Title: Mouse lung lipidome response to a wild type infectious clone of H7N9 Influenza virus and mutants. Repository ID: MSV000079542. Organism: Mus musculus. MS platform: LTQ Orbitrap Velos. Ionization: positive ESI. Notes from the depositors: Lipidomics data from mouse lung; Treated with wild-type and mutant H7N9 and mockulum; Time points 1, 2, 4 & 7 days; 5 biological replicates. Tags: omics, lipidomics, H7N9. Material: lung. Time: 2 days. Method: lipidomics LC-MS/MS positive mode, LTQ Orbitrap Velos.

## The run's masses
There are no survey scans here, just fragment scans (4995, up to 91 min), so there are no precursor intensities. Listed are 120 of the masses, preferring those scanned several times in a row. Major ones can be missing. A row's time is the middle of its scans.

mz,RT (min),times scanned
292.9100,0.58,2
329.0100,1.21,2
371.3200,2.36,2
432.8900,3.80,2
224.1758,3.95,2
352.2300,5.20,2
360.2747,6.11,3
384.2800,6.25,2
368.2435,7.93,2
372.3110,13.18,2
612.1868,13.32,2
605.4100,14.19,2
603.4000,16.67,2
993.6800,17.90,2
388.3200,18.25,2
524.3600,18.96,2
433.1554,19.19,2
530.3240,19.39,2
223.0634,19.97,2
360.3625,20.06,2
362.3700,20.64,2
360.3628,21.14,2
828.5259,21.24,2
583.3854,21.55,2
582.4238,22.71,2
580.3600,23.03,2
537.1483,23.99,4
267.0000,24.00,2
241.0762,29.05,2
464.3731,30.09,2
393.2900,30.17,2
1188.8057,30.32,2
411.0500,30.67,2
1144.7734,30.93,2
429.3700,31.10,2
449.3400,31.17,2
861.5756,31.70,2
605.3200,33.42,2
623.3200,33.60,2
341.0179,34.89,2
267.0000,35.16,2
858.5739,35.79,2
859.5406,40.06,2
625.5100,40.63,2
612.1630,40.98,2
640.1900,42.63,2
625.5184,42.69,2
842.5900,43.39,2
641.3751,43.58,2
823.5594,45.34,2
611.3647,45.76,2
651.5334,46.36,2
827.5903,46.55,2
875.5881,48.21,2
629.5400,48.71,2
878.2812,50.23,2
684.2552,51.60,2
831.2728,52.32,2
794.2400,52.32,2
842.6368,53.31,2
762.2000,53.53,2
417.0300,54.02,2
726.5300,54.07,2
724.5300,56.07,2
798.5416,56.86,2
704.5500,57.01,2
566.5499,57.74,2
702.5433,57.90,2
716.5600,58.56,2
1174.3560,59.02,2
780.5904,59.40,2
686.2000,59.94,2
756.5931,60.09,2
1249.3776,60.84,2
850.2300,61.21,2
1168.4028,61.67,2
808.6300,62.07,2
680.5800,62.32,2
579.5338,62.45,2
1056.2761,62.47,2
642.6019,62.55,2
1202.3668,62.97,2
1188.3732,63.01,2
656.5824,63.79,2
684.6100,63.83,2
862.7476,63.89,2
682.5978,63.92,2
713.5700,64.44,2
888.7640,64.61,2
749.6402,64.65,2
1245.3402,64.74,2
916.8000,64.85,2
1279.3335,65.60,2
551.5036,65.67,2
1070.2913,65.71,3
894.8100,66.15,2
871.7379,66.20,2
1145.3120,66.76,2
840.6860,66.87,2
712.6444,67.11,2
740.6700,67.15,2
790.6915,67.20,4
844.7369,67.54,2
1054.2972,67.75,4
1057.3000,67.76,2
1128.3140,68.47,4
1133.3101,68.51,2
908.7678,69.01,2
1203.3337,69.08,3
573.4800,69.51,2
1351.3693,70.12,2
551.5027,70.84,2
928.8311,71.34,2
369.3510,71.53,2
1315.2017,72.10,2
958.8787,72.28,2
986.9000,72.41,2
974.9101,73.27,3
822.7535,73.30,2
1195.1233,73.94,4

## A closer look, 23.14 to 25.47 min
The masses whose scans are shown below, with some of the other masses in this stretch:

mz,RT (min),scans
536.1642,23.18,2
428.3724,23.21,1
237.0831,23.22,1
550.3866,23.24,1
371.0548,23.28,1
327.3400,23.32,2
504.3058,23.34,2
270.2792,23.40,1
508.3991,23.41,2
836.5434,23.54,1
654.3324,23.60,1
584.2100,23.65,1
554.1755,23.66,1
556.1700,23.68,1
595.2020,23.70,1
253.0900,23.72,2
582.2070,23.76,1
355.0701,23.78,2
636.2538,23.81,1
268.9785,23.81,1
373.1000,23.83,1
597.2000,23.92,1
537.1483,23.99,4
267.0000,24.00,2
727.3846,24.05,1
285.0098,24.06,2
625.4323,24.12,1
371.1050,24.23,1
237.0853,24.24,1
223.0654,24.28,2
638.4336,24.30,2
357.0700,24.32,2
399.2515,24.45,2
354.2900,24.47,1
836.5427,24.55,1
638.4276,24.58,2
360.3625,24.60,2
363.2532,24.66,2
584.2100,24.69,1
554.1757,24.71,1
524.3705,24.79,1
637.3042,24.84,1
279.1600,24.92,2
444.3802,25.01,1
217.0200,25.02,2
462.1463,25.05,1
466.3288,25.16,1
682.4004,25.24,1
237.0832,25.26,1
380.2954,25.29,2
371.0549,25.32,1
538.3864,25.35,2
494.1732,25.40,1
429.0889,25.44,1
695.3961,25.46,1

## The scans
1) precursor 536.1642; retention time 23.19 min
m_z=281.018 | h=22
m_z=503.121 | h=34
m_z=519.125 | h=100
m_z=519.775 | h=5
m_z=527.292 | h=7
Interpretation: Reads as siloxane background ion. A better scan would help confirm this.

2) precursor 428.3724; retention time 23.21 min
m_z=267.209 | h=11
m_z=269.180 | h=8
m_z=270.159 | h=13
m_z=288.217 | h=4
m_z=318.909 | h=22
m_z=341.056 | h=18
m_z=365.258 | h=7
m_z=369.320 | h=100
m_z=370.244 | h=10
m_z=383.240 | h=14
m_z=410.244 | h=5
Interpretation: Tentative composition C25H50NO4+.

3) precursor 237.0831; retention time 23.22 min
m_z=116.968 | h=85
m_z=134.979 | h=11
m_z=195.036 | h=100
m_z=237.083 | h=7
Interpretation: Reads as inorganic or metal-containing ion.

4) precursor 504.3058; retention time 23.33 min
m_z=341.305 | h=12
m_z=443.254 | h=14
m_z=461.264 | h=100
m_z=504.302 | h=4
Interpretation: LPE 18:0, C23H48NO7P, [M+Na]+ (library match). Belongs to lysophosphatidylethanolamine.
Assigned peaks: 504.302 = C23H48NNaO7P+ (precursor); 461.264 = C21H43NaO7P+ (C2H5N lost); 443.254 = C21H41NaO6P+ (C2H7NO lost); 341.305 = C21H41O3+

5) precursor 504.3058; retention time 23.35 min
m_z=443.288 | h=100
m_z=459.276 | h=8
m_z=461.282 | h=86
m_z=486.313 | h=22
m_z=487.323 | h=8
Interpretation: Ion formula C23H48NNaO7P+; adduct and structure open. A better scan would help confirm this. Much of the strong signal is not assigned to this ion.

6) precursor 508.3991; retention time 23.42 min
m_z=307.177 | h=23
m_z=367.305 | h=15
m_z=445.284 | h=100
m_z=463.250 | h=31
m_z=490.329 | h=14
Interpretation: Tentative composition C30H54NO5+. A better scan would help confirm this. Much of the strong signal is not assigned to this ion.

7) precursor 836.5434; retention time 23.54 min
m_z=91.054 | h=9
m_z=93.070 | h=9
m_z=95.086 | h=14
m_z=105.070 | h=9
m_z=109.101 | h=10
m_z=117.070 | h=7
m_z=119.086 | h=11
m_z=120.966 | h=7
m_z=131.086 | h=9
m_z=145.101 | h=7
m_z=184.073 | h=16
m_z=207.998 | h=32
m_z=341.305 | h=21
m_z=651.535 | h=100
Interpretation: Lipid: PS 40:6 (C46H78NO10P, [M+H]+). Only the total of carbons and double bonds is known.
Assigned peaks: 341.305 = C21H41O3+; 145.101 = C11H13+; 131.086 = C10H11+; 119.086 = C9H11+; 117.070 = C9H9+; 109.101 = C8H13+; 105.070 = C8H9+; 95.086 = C7H11+; 93.070 = C7H9+; 91.054 = C7H7+

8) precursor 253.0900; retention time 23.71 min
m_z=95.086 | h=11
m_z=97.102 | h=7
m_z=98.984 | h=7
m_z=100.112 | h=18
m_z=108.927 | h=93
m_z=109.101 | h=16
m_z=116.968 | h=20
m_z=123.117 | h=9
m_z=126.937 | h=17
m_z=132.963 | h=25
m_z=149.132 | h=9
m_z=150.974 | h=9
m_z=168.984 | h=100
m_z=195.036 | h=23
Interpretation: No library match. No confident formula. Small ions: 123.117 C9H15+, 109.101 C8H13+, 97.102 C7H13+, 95.086 C7H11+.

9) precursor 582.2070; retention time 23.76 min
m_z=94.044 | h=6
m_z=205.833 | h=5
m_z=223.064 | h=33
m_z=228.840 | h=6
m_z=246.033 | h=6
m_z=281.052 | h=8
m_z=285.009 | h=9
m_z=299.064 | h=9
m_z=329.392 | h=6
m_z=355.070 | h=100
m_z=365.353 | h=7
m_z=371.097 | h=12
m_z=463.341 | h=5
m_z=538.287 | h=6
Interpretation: Reads as siloxane background ion.

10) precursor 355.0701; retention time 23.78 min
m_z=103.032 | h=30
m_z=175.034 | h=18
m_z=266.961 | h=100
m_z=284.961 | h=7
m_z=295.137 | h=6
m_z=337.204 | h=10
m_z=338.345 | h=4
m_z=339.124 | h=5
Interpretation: Reads as siloxane background ion. A better scan would help confirm this.

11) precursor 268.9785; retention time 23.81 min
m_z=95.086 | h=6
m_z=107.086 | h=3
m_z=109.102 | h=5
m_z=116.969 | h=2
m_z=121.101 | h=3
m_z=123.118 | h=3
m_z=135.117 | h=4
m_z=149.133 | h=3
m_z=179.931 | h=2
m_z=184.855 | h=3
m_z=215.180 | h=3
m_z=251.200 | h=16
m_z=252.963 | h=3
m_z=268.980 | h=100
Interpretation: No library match. No confident formula.

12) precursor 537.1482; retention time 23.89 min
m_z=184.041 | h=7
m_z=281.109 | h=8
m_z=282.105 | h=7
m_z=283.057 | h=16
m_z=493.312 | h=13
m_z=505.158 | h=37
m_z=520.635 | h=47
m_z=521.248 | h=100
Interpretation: Reads as siloxane background ion. A better scan would help confirm this.

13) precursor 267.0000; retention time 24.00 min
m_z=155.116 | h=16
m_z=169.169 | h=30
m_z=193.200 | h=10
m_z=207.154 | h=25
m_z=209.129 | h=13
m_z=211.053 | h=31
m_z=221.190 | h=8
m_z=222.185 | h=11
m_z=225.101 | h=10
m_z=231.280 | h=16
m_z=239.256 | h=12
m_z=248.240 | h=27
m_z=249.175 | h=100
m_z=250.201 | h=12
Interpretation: Reads as inorganic or metal-containing ion. A better scan would help confirm this.

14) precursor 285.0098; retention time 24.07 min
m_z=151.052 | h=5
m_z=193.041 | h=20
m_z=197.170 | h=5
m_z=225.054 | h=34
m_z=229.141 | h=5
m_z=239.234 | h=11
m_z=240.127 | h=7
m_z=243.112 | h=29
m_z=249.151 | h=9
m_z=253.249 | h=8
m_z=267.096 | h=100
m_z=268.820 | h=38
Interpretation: Reads as inorganic or metal-containing ion. A better scan would help confirm this.

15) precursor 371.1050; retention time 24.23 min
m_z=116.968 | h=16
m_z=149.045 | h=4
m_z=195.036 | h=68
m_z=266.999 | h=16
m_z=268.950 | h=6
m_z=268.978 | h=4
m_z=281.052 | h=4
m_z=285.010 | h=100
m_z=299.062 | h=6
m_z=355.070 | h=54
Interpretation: Reads as siloxane background ion.

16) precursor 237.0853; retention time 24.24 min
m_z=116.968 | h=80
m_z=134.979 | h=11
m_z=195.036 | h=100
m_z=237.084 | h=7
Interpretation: Likely calcium adduct ion: CaC8H21O3S+.

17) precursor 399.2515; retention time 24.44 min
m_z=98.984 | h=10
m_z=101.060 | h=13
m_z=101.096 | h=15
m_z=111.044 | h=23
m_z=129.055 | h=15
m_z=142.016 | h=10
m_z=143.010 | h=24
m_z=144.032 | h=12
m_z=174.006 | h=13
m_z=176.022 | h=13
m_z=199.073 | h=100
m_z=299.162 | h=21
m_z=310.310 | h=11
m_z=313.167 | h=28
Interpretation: Tentatively Tri(butoxyethyl)phosphate, CCCCOCCOP(=O)(OCCOCCCC)OCCOCCCC (C18H39O7P, [M+H]+). Likely class: Organic phosphoric acids and derivatives.
Candidates for C18H39O7P [M+H]+, with the chance of each: 0.63 Tri(butoxyethyl)phosphate, CCCCOCCOP(=O)(OCCOCCCC)OCCOCCCC; 0.14 tris[1-(2-methylpropoxy)ethyl] phosphate, CC(C)COC(C)OP(=O)(OC(C)OCC(C)C)OC(C)OCC(C)C; 0.23 not listed
Assigned peaks: 299.162 = C12H28O6P+; 199.073 = C6H16O5P+; 143.010 = C2H8O5P+; 129.055 = C6H9O3+; 111.044 = C6H7O2+; 101.096 = C6H13O+; 101.060 = C5H9O2+; 98.984 = H4O4P+

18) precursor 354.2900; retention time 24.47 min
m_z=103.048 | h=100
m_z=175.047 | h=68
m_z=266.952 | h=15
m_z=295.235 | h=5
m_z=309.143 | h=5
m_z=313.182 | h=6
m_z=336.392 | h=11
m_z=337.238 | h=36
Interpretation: Reads as siloxane background ion. A better scan would help confirm this.

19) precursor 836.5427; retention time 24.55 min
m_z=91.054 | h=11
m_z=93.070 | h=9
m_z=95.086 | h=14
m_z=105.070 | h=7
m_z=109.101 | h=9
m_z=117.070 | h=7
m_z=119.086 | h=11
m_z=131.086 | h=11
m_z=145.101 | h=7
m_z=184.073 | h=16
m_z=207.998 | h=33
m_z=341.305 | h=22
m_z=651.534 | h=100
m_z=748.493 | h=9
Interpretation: Lipid: PS 40:6 (C46H78NO10P, [M+H]+).
Assigned peaks: 748.493 = C42H71NO8P+ (C4H8O2 lost); 341.305 = C21H41O3+; 145.101 = C11H13+; 131.086 = C10H11+; 119.086 = C9H11+; 117.070 = C9H9+; 109.101 = C8H13+; 105.070 = C8H9+; 95.086 = C7H11+; 93.070 = C7H9+; 91.054 = C7H7+

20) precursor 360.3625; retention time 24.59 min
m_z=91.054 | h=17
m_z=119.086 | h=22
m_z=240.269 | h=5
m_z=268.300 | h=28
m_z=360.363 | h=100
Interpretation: Ion formula C25H46N+; adduct and structure open.
Assigned peaks: 360.363 = C25H46N+ (precursor); 268.300 = C18H38N+ (C7H8 lost); 240.269 = C16H34N+; 119.086 = C9H11+; 91.054 = C7H7+

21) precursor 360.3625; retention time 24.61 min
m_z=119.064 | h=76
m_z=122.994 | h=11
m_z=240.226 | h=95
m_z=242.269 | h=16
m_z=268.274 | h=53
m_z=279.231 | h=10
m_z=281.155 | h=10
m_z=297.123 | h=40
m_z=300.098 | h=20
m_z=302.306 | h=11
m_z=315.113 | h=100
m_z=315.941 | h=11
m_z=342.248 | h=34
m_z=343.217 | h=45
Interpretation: Ion formula C25H46N+; adduct and structure open. A better scan would help confirm this.

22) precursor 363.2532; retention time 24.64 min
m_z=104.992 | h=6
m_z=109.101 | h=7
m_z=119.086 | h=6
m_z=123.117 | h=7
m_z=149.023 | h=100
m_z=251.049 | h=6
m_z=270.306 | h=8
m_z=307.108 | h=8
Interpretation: C22H35O4+; most likely C22H34O4 as [M+H]+. No structure assigned. Likely class: Benzene and substituted derivatives.
Candidates for C22H34O4 [M+H]+, with the chance of each: 0.09 Diheptyl phthalate, CCCCCCCOC(=O)c1ccccc1C(=O)OCCCCCCC; 0.05 2-tetradecoxycarbonylbenzoic acid, CCCCCCCCCCCCCCOC(=O)c1ccccc1C(=O)O; 0.04 Diisoheptyl phthalate, CC(C)CCCCOC(=O)c1ccccc1C(=O)OCCCCC(C)C; 0.82 not listed
Assigned peaks: 149.023 = C8H5O3+; 123.117 = C9H15+; 119.086 = C9H11+; 109.101 = C8H13+

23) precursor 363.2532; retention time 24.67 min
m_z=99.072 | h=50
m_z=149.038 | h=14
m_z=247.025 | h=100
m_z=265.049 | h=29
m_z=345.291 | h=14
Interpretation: Ion formula C22H35O4+; adduct and structure open. A better scan would help confirm this. Much of the strong signal is not assigned to this ion.

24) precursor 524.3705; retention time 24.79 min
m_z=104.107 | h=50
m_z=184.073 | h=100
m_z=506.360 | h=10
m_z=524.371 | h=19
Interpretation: Lipid: LPC 18:0 (C26H54NO7P, [M+H]+).
Assigned peaks: 524.371 = C26H55NO7P+ (precursor); 506.360 = C26H53NO6P+ (H2O lost); 184.073 = C5H15NO4P+; 104.107 = C5H14NO+

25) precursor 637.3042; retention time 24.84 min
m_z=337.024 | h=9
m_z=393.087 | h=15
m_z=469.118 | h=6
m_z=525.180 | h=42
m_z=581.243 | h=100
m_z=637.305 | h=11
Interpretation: Tentatively CC(C)(C)c1ccc(OP2(=O)OCC3(CO2)COP(=O)(Oc2ccc(C(C)(C)C)cc2C(C)(C)C)OC3)c(C(C)(C)C)c1 (C33H50O8P2, [M+H]+). A better scan would help confirm this.
Candidates for C33H50O8P2 [M+H]+, with the chance of each: 0.59 CC(C)(C)c1ccc(OP2(=O)OCC3(CO2)COP(=O)(Oc2ccc(C(C)(C)C)cc2C(C)(C)C)OC3)c(C(C)(C)C)c1; 0.41 not listed
Assigned peaks: 637.305 = C33H51O8P2+ (precursor); 581.243 = C29H43O8P2+ (C4H8 lost); 525.180 = C25H35O8P2+; 469.118 = C21H27O8P2+; 393.087 = C15H23O8P2+; 337.024 = C11H15O8P2+

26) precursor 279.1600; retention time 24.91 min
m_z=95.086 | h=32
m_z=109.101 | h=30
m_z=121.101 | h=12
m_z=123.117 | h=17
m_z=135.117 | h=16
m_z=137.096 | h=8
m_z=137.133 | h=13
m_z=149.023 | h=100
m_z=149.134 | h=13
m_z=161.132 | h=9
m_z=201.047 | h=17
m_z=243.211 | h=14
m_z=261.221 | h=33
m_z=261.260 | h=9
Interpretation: C16H23O4+; most likely C16H22O4 as [M+H]+. No structure assigned. Likely class: Benzene and substituted derivatives.
Assigned peaks: 161.132 = C12H17+; 149.023 = C8H5O3+; 137.133 = C10H17+; 137.096 = C9H13O+; 135.117 = C10H15+; 123.117 = C9H15+; 121.101 = C9H13+; 109.101 = C8H13+; 95.086 = C7H11+

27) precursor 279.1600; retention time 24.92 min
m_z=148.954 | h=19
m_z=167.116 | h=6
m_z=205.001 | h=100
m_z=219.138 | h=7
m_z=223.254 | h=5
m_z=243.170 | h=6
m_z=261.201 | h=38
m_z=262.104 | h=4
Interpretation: Ion formula C16H23O4+; adduct and structure open. A better scan would help confirm this. Much of the strong signal is not assigned to this ion.

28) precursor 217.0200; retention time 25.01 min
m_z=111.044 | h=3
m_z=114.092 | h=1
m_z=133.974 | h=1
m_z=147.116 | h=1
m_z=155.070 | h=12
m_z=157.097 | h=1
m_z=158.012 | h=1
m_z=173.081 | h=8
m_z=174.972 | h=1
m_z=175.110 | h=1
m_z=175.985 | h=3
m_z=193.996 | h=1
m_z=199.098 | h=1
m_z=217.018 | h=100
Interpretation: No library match. No confident formula.

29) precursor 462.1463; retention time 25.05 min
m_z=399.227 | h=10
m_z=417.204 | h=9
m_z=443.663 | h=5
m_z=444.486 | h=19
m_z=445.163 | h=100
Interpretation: Reads as siloxane background ion. A better scan would help confirm this.

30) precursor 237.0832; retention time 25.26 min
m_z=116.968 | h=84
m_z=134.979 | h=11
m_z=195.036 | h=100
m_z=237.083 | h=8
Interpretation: Reads as inorganic or metal-containing ion.

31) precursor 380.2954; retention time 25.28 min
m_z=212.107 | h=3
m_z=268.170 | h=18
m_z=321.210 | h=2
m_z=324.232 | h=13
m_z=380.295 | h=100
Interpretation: C26H38NO+; most likely C26H37NO as [M+H]+. No structure assigned.
Candidates for C26H37NO [M+H]+, with the chance of each: 0.22 2-phenyl-N-(2,4,6-tritert-butylphenyl)acetamide, CC(C)(C)c1cc(C(C)(C)C)c(NC(=O)Cc2ccccc2)c(C(C)(C)C)c1; 0.04 Cc1ccc(C(=O)Nc2c(C(C)(C)C)cc(C(C)(C)C)cc2C(C)(C)C)cc1 (in silico); 0.74 not listed
Assigned peaks: 380.295 = C26H38NO+ (precursor); 324.232 = C22H30NO+ (C4H8 lost); 268.170 = C18H22NO+; 212.107 = C14H14NO+

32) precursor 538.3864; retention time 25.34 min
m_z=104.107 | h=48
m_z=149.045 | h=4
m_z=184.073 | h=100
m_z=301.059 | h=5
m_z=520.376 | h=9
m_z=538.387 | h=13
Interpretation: LPC 19:0, C27H56NO7P, [M+H]+; lysophosphatidylcholine by its class-specific fragments. The spectrum gives chain length, not branching or attachment site.
Assigned peaks: 538.387 = C27H57NO7P+ (precursor); 520.376 = C27H55NO6P+ (H2O lost); 184.073 = C5H15NO4P+; 104.107 = C5H14NO+

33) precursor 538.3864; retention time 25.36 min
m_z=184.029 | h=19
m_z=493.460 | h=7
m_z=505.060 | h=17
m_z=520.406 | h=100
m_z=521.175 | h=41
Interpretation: Tentative composition C27H57NO7P+. A better scan would help confirm this. Much of the strong signal is not assigned to this ion.

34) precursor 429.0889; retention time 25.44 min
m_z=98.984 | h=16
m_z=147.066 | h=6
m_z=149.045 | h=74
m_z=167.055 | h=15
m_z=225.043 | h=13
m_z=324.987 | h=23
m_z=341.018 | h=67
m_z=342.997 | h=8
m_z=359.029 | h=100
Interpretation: Reads as siloxane background ion.

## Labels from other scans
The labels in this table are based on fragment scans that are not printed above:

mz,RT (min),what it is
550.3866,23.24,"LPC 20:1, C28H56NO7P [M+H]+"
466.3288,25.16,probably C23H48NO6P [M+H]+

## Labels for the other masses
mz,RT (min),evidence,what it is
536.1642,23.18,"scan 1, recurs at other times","probably a siloxane background ion (perhaps background, or a peak's tail)"
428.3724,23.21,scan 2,tentatively C25H50NO4+
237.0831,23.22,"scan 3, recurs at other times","probably an inorganic or metal-containing ion (perhaps background, or a peak's tail)"
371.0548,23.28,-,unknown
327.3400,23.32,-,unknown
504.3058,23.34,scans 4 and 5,"putatively LPE 18:0, C23H48NO7P [M+Na]+"
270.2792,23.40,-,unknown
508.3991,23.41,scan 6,tentatively C30H54NO5+ (the spectrum may be mixed)
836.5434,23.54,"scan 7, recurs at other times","PS 40:6, C46H78NO10P [M+H]+ (perhaps background, or a peak's tail)"
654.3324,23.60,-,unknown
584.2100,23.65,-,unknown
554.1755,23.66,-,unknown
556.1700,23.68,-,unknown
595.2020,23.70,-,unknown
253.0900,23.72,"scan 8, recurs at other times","unknown (perhaps background, or a peak's tail)"
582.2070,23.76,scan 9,probably a siloxane background ion
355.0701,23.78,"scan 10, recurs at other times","probably a siloxane background ion (perhaps background, or a peak's tail)"
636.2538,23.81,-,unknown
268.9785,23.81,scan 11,unknown
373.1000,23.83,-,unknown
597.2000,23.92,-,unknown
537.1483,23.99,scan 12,probably a siloxane background ion
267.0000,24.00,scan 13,probably an inorganic or metal-containing ion
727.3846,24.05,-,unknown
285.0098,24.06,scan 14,probably an inorganic or metal-containing ion
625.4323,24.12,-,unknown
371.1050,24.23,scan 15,probably a siloxane background ion
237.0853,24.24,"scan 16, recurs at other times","probably a calcium adduct ion (perhaps background, or a peak's tail)"
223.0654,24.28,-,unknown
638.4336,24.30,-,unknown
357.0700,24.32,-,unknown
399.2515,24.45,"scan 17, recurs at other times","tentatively Tri(butoxyethyl)phosphate, C18H39O7P [M+H]+, usually a lab contaminant (perhaps background, or a peak's tail)"
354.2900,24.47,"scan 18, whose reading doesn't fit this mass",unknown
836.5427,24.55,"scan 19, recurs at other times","PS 40:6, C46H78NO10P [M+H]+ (perhaps background, or a peak's tail)"
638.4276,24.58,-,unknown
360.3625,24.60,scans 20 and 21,C25H46N+
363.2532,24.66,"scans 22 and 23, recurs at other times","probably C22H34O4 [M+H]+ (perhaps background, or a peak's tail)"
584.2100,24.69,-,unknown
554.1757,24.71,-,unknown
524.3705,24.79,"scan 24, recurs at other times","LPC 18:0, C26H54NO7P [M+H]+ (perhaps background, or a peak's tail)"
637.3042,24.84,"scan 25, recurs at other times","tentatively CC(C)(C)c1ccc(OP2(=O)OCC3(CO2)COP(=O)(Oc2ccc(C(C)(C)C)cc2C(C)(C)C)OC3)c(C(C)(C)C)c1, C33H50O8P2 [M+H]+, usually a lab contaminant (perhaps background, or a peak's tail)"
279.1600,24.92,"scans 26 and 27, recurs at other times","probably C16H22O4 [M+H]+ (perhaps background, or a peak's tail)"
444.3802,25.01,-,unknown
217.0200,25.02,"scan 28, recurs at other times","unknown (perhaps background, or a peak's tail)"
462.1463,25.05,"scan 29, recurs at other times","probably a siloxane background ion (perhaps background, or a peak's tail)"
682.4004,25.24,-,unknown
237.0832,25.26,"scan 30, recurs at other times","probably an inorganic or metal-containing ion (perhaps background, or a peak's tail)"
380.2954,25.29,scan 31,probably C26H37NO [M+H]+
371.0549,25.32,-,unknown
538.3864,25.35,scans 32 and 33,"LPC 19:0, C27H56NO7P [M+H]+"
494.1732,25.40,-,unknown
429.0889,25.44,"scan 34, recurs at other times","probably a siloxane background ion (perhaps background, or a peak's tail)"
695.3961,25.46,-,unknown